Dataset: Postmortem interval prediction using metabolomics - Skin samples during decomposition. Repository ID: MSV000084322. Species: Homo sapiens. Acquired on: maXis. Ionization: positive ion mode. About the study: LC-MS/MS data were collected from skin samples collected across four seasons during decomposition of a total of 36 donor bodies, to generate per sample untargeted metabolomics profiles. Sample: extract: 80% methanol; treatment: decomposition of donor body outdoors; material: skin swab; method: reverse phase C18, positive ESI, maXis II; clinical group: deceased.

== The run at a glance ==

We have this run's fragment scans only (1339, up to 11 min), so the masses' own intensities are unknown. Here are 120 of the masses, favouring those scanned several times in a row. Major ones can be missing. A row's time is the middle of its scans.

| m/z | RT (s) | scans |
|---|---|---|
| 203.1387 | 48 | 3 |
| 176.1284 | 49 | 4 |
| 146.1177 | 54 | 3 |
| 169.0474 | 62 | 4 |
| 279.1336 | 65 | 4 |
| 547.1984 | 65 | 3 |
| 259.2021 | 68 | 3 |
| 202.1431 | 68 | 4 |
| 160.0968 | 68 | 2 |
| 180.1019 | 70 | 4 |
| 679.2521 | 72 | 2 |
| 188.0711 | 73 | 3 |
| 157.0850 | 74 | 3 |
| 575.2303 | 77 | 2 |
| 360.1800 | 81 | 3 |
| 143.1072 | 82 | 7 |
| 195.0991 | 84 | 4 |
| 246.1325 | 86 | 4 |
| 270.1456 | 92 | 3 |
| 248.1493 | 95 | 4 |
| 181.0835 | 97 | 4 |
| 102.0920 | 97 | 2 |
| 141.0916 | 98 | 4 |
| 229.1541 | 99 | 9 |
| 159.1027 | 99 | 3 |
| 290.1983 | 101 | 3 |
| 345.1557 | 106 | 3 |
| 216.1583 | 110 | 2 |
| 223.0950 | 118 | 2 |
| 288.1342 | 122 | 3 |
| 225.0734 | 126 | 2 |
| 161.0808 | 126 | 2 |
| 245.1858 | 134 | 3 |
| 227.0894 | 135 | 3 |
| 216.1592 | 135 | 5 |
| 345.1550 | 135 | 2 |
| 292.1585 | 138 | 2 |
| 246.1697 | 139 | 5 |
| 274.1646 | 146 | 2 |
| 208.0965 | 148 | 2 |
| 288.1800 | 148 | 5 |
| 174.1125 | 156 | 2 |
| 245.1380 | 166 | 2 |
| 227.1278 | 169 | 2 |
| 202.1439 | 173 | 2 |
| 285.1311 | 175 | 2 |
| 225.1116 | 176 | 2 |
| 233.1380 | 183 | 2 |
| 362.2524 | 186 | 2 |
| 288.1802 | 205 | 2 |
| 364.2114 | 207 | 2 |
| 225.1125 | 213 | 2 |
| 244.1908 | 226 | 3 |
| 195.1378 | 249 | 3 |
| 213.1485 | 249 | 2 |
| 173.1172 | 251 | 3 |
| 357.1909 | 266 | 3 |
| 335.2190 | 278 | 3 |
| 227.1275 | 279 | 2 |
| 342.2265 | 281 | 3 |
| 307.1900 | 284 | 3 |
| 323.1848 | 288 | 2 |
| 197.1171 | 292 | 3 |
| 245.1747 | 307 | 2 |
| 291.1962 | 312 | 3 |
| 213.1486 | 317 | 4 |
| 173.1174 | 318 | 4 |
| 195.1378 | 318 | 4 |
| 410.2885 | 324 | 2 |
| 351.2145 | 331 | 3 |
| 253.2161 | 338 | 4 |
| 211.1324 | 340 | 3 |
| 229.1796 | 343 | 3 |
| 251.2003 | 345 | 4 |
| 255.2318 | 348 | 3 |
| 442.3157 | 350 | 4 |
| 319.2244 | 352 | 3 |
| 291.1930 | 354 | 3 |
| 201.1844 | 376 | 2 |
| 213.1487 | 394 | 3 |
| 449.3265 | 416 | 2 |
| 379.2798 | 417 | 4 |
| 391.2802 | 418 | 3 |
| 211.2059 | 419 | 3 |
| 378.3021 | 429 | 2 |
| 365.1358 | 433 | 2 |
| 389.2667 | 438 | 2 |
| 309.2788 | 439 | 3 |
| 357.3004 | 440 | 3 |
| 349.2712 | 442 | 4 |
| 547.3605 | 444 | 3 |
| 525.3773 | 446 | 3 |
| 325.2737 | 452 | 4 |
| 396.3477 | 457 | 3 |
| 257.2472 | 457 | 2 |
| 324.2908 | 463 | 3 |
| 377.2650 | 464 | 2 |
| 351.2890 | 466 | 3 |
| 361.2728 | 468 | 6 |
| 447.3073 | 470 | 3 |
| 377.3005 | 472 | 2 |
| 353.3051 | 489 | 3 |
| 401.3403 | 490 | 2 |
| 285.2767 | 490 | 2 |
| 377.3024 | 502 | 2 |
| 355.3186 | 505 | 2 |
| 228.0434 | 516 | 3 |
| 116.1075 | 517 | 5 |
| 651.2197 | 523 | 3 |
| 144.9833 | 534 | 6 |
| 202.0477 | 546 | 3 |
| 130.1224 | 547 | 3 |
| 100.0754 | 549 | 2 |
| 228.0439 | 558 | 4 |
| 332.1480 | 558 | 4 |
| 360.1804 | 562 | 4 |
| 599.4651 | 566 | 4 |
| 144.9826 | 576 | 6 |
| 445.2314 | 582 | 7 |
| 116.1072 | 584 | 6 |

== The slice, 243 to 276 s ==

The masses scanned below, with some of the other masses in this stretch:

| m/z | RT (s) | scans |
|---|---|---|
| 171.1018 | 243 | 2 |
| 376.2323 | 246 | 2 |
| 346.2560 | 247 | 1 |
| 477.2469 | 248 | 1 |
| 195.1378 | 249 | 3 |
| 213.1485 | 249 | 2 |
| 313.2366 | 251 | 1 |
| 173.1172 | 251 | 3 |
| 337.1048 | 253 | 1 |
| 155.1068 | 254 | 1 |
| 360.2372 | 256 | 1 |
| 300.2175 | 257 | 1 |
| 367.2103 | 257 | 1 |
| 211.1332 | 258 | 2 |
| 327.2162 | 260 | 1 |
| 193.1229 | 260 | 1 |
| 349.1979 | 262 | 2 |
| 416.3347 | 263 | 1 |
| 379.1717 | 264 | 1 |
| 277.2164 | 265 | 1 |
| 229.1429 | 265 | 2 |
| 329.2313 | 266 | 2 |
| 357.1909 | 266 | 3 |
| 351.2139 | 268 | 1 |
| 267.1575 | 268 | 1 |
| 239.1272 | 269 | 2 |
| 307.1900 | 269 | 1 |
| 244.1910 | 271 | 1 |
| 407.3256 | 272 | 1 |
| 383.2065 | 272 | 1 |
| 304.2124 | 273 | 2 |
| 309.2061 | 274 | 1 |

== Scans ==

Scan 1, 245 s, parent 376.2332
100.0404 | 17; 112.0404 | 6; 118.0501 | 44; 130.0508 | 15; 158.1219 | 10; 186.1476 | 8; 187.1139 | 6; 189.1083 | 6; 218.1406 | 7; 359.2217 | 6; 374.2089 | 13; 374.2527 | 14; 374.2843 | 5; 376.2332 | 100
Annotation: Fragments with one fitting formula: 112.0404 C5H6NO2+, 100.0404 C4H6NO2+.

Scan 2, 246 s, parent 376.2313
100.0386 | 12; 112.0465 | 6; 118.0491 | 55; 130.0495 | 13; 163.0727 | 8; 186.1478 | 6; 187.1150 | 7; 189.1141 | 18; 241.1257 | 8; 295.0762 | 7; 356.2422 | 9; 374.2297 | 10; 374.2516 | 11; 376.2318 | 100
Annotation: Fragments with one fitting formula: 118.0491 C4H8NO3+.

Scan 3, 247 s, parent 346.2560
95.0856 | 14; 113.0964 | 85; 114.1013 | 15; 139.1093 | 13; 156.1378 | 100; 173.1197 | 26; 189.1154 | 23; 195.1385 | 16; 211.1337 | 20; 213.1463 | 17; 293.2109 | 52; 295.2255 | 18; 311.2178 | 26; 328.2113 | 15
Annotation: Ion C18H36NO5+, likely [M+H]+ of C18H35NO5; structure open. A better scan would help confirm this. Confidence 0.77.
Peak assignments: m/z 293.2109 C18H29O3+ loss of 2 H2O + NH3 | m/z 213.1463 C12H21O3+ | m/z 156.1378 C9H18NO+ | m/z 113.0964 C7H13O+ | m/z 95.0856 C7H11+

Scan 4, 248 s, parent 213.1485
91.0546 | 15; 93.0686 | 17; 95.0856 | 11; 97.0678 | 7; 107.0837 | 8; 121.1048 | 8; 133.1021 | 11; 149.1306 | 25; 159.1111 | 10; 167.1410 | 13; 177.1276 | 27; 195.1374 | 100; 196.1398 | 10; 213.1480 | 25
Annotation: Ion C12H21O3+, likely [M+H]+ of C12H20O3; structure open. Confidence 0.80.
Peak assignments: m/z 213.1480 C12H21O3+ precursor | m/z 195.1374 C12H19O2+ loss of H2O | m/z 177.1276 C12H17O+ loss of 2 H2O | m/z 133.1021 C10H13+ | m/z 95.0856 C7H11+ | m/z 93.0686 C7H9+ | m/z 91.0546 C7H7+
Possible structures (probability): 0.17 Dodecanedioic acid, O=C(O)CCCCCCCCCCC(=O)O as [M+H-H2O]+ | 0.05 oxacyclotridecane-2,9-dione, O=C1CCCCCCC(=O)OCCCC1 as [M+H]+ | 0.78 not listed

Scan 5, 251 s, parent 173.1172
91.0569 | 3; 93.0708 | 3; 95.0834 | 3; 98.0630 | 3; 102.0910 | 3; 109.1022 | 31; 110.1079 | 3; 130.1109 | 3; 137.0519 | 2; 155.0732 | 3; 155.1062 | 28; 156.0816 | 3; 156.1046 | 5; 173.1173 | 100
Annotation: Ion C9H17O3+, likely [M+H]+ of C9H16O3; structure open. A better scan would help confirm this. Confidence 0.87.
Peak assignments: m/z 173.1173 C9H17O3+ precursor | m/z 155.1062 C9H15O2+ loss of H2O | m/z 109.1022 C8H13+ loss of CH2O2 + H2O | m/z 93.0708 C7H9+
Possible structures for C9H16O3 [M+H]+ (probability): 0.23 Hexacyclonate, O=C(O)CC1(CO)CCCCC1 | 0.06 2-(1-hydroxy-2,2-dimethylcyclopentyl)acetic acid, CC1(C)CCCC1(O)CC(=O)O | 0.71 not listed

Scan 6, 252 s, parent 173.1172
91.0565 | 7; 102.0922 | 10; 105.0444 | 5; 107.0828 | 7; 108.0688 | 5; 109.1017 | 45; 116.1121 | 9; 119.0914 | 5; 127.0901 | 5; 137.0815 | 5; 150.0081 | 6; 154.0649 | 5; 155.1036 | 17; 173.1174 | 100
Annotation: Ion formula probably C9H17O3+.

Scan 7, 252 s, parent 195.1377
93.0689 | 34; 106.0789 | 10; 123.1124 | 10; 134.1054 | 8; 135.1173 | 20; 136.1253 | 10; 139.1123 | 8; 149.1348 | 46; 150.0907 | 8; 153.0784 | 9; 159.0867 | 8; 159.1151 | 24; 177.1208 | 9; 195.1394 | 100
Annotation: Elutes with scan 4, and together they fit one molecule, C12H20O3, as [M+H]+ there and [M+H-H2O]+ here. The ion is then C12H19O2+.

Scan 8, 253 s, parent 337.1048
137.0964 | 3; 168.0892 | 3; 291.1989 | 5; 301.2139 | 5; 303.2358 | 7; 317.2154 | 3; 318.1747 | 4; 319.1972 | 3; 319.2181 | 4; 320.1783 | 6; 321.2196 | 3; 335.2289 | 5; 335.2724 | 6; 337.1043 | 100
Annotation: The ion is C18H18NaO5+. This ion alone may not settle the call.

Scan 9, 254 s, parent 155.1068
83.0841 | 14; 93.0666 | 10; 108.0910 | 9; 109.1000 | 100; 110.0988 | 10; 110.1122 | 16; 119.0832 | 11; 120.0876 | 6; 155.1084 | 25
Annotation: Ion C9H15O2+, likely [M+H]+ of C9H14O2; structure open. Confidence 0.88.
Peak assignments: m/z 155.1084 C9H15O2+ precursor | m/z 109.1000 C8H13+ loss of CH2O2 | m/z 83.0841 C6H11+ loss of C3H4O2

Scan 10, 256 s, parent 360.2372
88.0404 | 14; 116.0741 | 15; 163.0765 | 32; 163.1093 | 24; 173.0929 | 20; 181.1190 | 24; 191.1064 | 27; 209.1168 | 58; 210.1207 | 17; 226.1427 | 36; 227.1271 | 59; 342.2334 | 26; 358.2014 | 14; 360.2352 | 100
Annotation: Fragments with one fitting formula: 88.0404 C3H6NO2+.

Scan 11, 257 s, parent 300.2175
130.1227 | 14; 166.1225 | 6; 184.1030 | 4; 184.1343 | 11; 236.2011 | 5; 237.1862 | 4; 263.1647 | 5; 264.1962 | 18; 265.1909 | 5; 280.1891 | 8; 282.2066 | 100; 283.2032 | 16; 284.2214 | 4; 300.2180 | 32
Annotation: Ion formula probably C16H30NO4+. Confidence 0.54.
Peak assignments: m/z 300.2180 C16H30NO4+ precursor | m/z 282.2066 C16H28NO3+ loss of H2O | m/z 264.1962 C16H26NO2+ loss of 2 H2O | m/z 237.1862 C15H25O2+ loss of CH5NO2 | m/z 236.2011 C15H26NO+ loss of CH2O2 + H2O | m/z 184.1343 C10H18NO2+ | m/z 166.1225 C10H16NO+ | m/z 130.1227 C7H16NO+

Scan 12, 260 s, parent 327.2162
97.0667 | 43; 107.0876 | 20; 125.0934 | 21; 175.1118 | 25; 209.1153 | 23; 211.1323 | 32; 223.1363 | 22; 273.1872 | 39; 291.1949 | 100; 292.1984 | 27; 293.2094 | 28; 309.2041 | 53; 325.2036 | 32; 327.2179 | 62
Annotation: Ion formula probably C18H31O5+. Confidence 0.59.
Peak assignments: m/z 327.2179 C18H31O5+ precursor | m/z 309.2041 C18H29O4+ loss of H2O | m/z 291.1949 C18H27O3+ loss of 2 H2O | m/z 273.1872 C18H25O2+ loss of 3 H2O | m/z 211.1323 C12H19O3+ | m/z 209.1153 C12H17O3+ | m/z 175.1118 C12H15O+ | m/z 97.0667 C6H9O+

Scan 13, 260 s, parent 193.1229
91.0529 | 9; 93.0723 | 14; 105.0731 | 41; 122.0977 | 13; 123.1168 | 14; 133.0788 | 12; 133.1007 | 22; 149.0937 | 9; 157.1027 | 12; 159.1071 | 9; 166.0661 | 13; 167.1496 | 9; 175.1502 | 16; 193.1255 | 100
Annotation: Neutral losses: 2 H2O to 157.1027. Fragments with one fitting formula: 122.0977 C8H12N+.

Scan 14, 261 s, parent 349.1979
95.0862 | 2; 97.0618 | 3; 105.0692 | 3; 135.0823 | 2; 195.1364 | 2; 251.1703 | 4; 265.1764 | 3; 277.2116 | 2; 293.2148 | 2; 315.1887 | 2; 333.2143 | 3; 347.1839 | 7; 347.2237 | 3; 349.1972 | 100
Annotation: Ion formula probably C18H30NaO5+. This ion alone may not settle the call.

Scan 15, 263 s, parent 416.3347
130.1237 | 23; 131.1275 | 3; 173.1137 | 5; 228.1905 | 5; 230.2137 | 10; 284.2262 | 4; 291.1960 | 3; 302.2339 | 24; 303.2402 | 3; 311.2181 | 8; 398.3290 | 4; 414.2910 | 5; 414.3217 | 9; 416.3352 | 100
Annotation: Ion formula probably C23H46NO5+. A better scan would help confirm this. Confidence 0.68.
Peak assignments: m/z 416.3352 C23H46NO5+ precursor | m/z 398.3290 C23H44NO4+ loss of H2O | m/z 302.2339 C16H32NO4+ | m/z 230.2137 C13H28NO2+ | m/z 130.1237 C7H16NO+

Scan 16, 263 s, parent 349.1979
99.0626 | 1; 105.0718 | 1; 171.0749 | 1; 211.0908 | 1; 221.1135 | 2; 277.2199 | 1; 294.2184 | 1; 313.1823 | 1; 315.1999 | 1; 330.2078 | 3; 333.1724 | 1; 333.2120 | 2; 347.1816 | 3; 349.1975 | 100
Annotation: Ion formula probably C18H30NaO5+. This ion alone may not settle the call.

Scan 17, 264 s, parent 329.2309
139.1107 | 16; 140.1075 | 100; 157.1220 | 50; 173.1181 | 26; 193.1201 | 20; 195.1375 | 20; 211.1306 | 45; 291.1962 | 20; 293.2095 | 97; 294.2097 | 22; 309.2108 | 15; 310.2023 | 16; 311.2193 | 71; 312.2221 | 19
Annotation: Ion C18H33O5+, likely [M+H]+ of C18H32O5; structure open. Confidence 0.81.
Peak assignments: m/z 311.2193 C18H31O4+ loss of H2O | m/z 293.2095 C18H29O3+ loss of 2 H2O | m/z 195.1375 C12H19O2+ | m/z 173.1181 C9H17O3+ | m/z 157.1220 C9H17O2+ | m/z 139.1107 C9H15O+

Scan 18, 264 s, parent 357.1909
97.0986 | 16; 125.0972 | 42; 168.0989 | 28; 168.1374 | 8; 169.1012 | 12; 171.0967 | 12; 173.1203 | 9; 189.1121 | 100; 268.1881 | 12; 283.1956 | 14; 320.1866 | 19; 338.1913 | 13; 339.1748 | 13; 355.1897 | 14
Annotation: Ranked ion formulas (unconfirmed): C19H25N4O3+, score 0.09.

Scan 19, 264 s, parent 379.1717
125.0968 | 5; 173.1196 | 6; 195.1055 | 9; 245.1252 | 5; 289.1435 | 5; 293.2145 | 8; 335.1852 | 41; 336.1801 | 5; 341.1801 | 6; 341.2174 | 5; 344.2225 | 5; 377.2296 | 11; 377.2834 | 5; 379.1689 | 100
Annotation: Neutral losses: CO2 to 335.1852.

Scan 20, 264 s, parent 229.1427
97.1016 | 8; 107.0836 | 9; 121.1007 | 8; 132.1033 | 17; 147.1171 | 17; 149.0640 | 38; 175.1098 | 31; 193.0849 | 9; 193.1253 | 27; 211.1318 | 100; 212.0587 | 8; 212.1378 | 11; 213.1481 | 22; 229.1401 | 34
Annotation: Ion C12H21O4+, likely [M+H]+ of C12H20O4; structure open.

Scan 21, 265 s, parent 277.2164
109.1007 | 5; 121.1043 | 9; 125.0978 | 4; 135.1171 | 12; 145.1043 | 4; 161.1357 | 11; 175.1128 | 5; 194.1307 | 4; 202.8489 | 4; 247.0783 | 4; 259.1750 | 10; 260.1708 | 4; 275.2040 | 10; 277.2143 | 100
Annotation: Ion formula probably C18H29O2+.

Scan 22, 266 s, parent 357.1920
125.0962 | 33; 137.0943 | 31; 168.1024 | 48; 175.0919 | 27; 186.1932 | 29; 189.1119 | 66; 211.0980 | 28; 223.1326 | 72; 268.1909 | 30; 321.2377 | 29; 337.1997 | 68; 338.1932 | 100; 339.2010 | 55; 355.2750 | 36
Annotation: Unknown.

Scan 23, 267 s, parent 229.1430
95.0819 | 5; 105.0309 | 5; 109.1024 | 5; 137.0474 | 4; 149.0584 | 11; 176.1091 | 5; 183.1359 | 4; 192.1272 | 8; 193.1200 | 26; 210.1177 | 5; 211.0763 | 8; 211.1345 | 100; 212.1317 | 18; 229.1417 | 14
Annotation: Ion C12H21O4+, likely [M+H]+ of C12H20O4; structure open. Confidence 0.73.
Peak assignments: m/z 229.1417 C12H21O4+ precursor | m/z 211.1345 C12H19O3+ loss of H2O | m/z 149.0584 C9H9O2+ | m/z 109.1024 C8H13+

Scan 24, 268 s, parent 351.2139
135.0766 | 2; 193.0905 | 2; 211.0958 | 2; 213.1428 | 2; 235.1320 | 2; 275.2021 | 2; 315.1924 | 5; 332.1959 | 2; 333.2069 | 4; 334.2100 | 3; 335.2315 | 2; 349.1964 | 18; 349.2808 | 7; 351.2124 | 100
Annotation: Elutes with scan 17, and together they fit one molecule, C18H32O5, as [M+H]+ there and [M+Na]+ here. Without that clue: Neutral losses: H2O to 333.2069, 2 H2O to 315.1924.

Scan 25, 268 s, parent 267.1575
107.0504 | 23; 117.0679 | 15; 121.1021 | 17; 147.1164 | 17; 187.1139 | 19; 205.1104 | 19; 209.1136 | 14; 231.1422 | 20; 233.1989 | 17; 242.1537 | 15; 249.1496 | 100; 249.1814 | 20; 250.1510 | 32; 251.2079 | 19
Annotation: Neutral losses: H2O to 249.1496, C6H10O4 to 121.1021. Fragments with one fitting formula: 121.1021 C9H13+.

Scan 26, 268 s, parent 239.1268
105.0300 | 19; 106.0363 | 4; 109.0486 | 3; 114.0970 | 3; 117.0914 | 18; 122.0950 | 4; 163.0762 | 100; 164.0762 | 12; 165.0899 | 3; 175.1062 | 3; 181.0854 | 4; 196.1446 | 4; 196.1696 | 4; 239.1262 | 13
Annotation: Ion C13H19O4+, likely [M+H]+ of C13H18O4; structure open. A better scan would help confirm this. Confidence 0.93.
Peak assignments: m/z 239.1262 C13H19O4+ precursor | m/z 163.0762 C10H11O2+ loss of C3H8O2 | m/z 117.0914 C6H13O2+
Possible structures for C13H18O4 [M+H]+ (probability): 0.17 1-(2-hydroxypropoxy)propan-2-yl benzoate, CC(O)COCC(C)OC(=O)c1ccccc1 | 0.08 1-(1-hydroxypropan-2-yloxy)propan-2-yl benzoate, CC(CO)OCC(C)OC(=O)c1ccccc1 | 0.08 2-(2-hydroxypropoxy)propyl benzoate, CC(O)COC(C)COC(=O)c1ccccc1 | 0.05 3-(3-hydroxypropoxy)propyl benzoate, O=C(OCCCOCCCO)c1ccccc1 | 0.04 2-(1-hydroxypropan-2-yloxy)propyl benzoate, CC(CO)OC(C)COC(=O)c1ccccc1 | 0.58 not listed

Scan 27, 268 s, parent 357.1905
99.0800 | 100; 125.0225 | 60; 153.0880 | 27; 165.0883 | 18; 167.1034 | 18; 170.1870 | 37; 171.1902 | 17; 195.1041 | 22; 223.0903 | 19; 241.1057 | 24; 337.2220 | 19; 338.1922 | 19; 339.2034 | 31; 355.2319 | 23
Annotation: Unassigned.

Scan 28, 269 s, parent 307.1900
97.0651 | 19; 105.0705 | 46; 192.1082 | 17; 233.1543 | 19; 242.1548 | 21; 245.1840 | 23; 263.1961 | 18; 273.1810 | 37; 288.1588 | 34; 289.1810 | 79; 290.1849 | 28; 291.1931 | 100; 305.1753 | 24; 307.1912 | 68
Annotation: Ion formula probably C18H27O4+.

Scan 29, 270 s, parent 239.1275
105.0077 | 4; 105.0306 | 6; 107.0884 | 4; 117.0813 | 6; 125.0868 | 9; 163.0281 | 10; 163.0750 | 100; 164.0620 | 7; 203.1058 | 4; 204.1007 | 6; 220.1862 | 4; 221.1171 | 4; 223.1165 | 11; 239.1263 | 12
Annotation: Ion C13H19O4+, likely [M+H]+ of C13H18O4; structure open. Confidence 0.86.
Peak assignments: m/z 239.1263 C13H19O4+ precursor | m/z 163.0750 C10H11O2+ loss of C3H8O2

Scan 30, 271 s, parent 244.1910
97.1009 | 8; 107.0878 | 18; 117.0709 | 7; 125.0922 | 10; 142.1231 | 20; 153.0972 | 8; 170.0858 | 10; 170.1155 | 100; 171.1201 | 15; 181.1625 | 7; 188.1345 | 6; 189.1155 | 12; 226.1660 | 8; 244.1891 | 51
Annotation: Ion formula probably C13H26NO3+. A better scan would help confirm this. Much of the strong signal is not assigned to this ion.

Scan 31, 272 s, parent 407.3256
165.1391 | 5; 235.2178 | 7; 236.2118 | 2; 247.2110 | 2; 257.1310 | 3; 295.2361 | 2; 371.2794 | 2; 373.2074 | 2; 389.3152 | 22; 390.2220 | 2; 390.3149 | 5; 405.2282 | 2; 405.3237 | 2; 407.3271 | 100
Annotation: Neutral losses: H2O to 389.3152. Ranked ion formulas (unconfirmed): C24H43N2O3+, score 0.86. Top candidate: [M+H]+ of C24H42N2O3. Assuming C24H43N2O3+: fragments: 389.3152 C24H41N2O2+, 295.2361 C17H31N2O2+, 235.2178 C15H27N2+, 165.1391 C10H17N2+.

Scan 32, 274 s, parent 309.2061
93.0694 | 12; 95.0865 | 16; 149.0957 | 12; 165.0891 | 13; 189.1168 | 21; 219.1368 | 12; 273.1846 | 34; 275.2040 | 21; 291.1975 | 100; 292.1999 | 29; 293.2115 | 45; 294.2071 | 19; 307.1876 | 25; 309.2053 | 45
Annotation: Ion formula probably C18H29O4+.

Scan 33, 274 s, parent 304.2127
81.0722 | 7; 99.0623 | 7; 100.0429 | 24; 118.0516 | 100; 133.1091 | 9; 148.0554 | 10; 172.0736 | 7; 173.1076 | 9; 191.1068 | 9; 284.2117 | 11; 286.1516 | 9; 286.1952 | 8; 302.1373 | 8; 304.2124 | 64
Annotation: Ranked ion formulas (unconfirmed): C15H30NO5+, score 0.10.

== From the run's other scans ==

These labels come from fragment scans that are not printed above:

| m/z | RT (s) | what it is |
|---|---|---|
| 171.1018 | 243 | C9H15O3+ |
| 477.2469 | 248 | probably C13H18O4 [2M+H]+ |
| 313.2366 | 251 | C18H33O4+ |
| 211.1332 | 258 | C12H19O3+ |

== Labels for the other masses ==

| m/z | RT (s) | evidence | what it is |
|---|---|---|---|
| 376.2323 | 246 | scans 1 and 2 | unassigned |
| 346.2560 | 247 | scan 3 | probably C18H35NO5 [M+H]+ |
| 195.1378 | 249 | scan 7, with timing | probably [M+H-H2O]+ of the molecule that gives 213.1485 (C12H20O3) |
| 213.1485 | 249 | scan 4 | probably C12H20O3 [M+H]+ |
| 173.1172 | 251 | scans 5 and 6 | probably C9H16O3 [M+H]+ |
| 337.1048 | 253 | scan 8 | probably C18H18NaO5+ |
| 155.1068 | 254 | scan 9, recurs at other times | probably C9H14O2 [M+H]+ (perhaps background, or a peak's tail) |
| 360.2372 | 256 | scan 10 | unassigned |
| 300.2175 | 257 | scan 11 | tentatively C16H30NO4+ |
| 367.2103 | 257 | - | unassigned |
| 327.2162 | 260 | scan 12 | tentatively C18H31O5+ |
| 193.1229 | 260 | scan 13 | unassigned |
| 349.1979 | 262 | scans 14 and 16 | tentatively C18H30NaO5+ |
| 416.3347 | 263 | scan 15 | tentatively C23H46NO5+ |
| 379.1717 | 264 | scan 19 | unassigned |
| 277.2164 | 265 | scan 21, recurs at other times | tentatively C18H29O2+ (perhaps background, or a peak's tail) |
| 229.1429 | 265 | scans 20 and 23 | probably C12H20O4 [M+H]+ |
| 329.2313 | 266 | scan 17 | probably C18H32O5 [M+H]+ |
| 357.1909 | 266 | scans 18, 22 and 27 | unassigned |
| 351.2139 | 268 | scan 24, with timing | probably [M+Na]+ of the molecule that gives 329.2313 (C18H32O5) |
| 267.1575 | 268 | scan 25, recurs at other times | unassigned (perhaps background, or a peak's tail) |
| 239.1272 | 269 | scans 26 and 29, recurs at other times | probably C13H18O4 [M+H]+ (perhaps background, or a peak's tail) |
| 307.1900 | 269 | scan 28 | tentatively C18H27O4+ |
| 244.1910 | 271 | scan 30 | tentatively C13H26NO3+ (the spectrum may be mixed) |
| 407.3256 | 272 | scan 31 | unassigned |
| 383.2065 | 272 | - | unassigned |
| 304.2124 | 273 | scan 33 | unassigned |
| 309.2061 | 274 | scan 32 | tentatively C18H29O4+ |

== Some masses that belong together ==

- At 249 s, 2 masses probably come from one molecule, C12H20O3: 213.1485 [M+H]+ and 195.1378 [M+H-H2O]+.
- At 266 s, 2 masses probably come from one molecule, C18H32O5: 329.2313 [M+H]+ and 351.2139 [M+Na]+.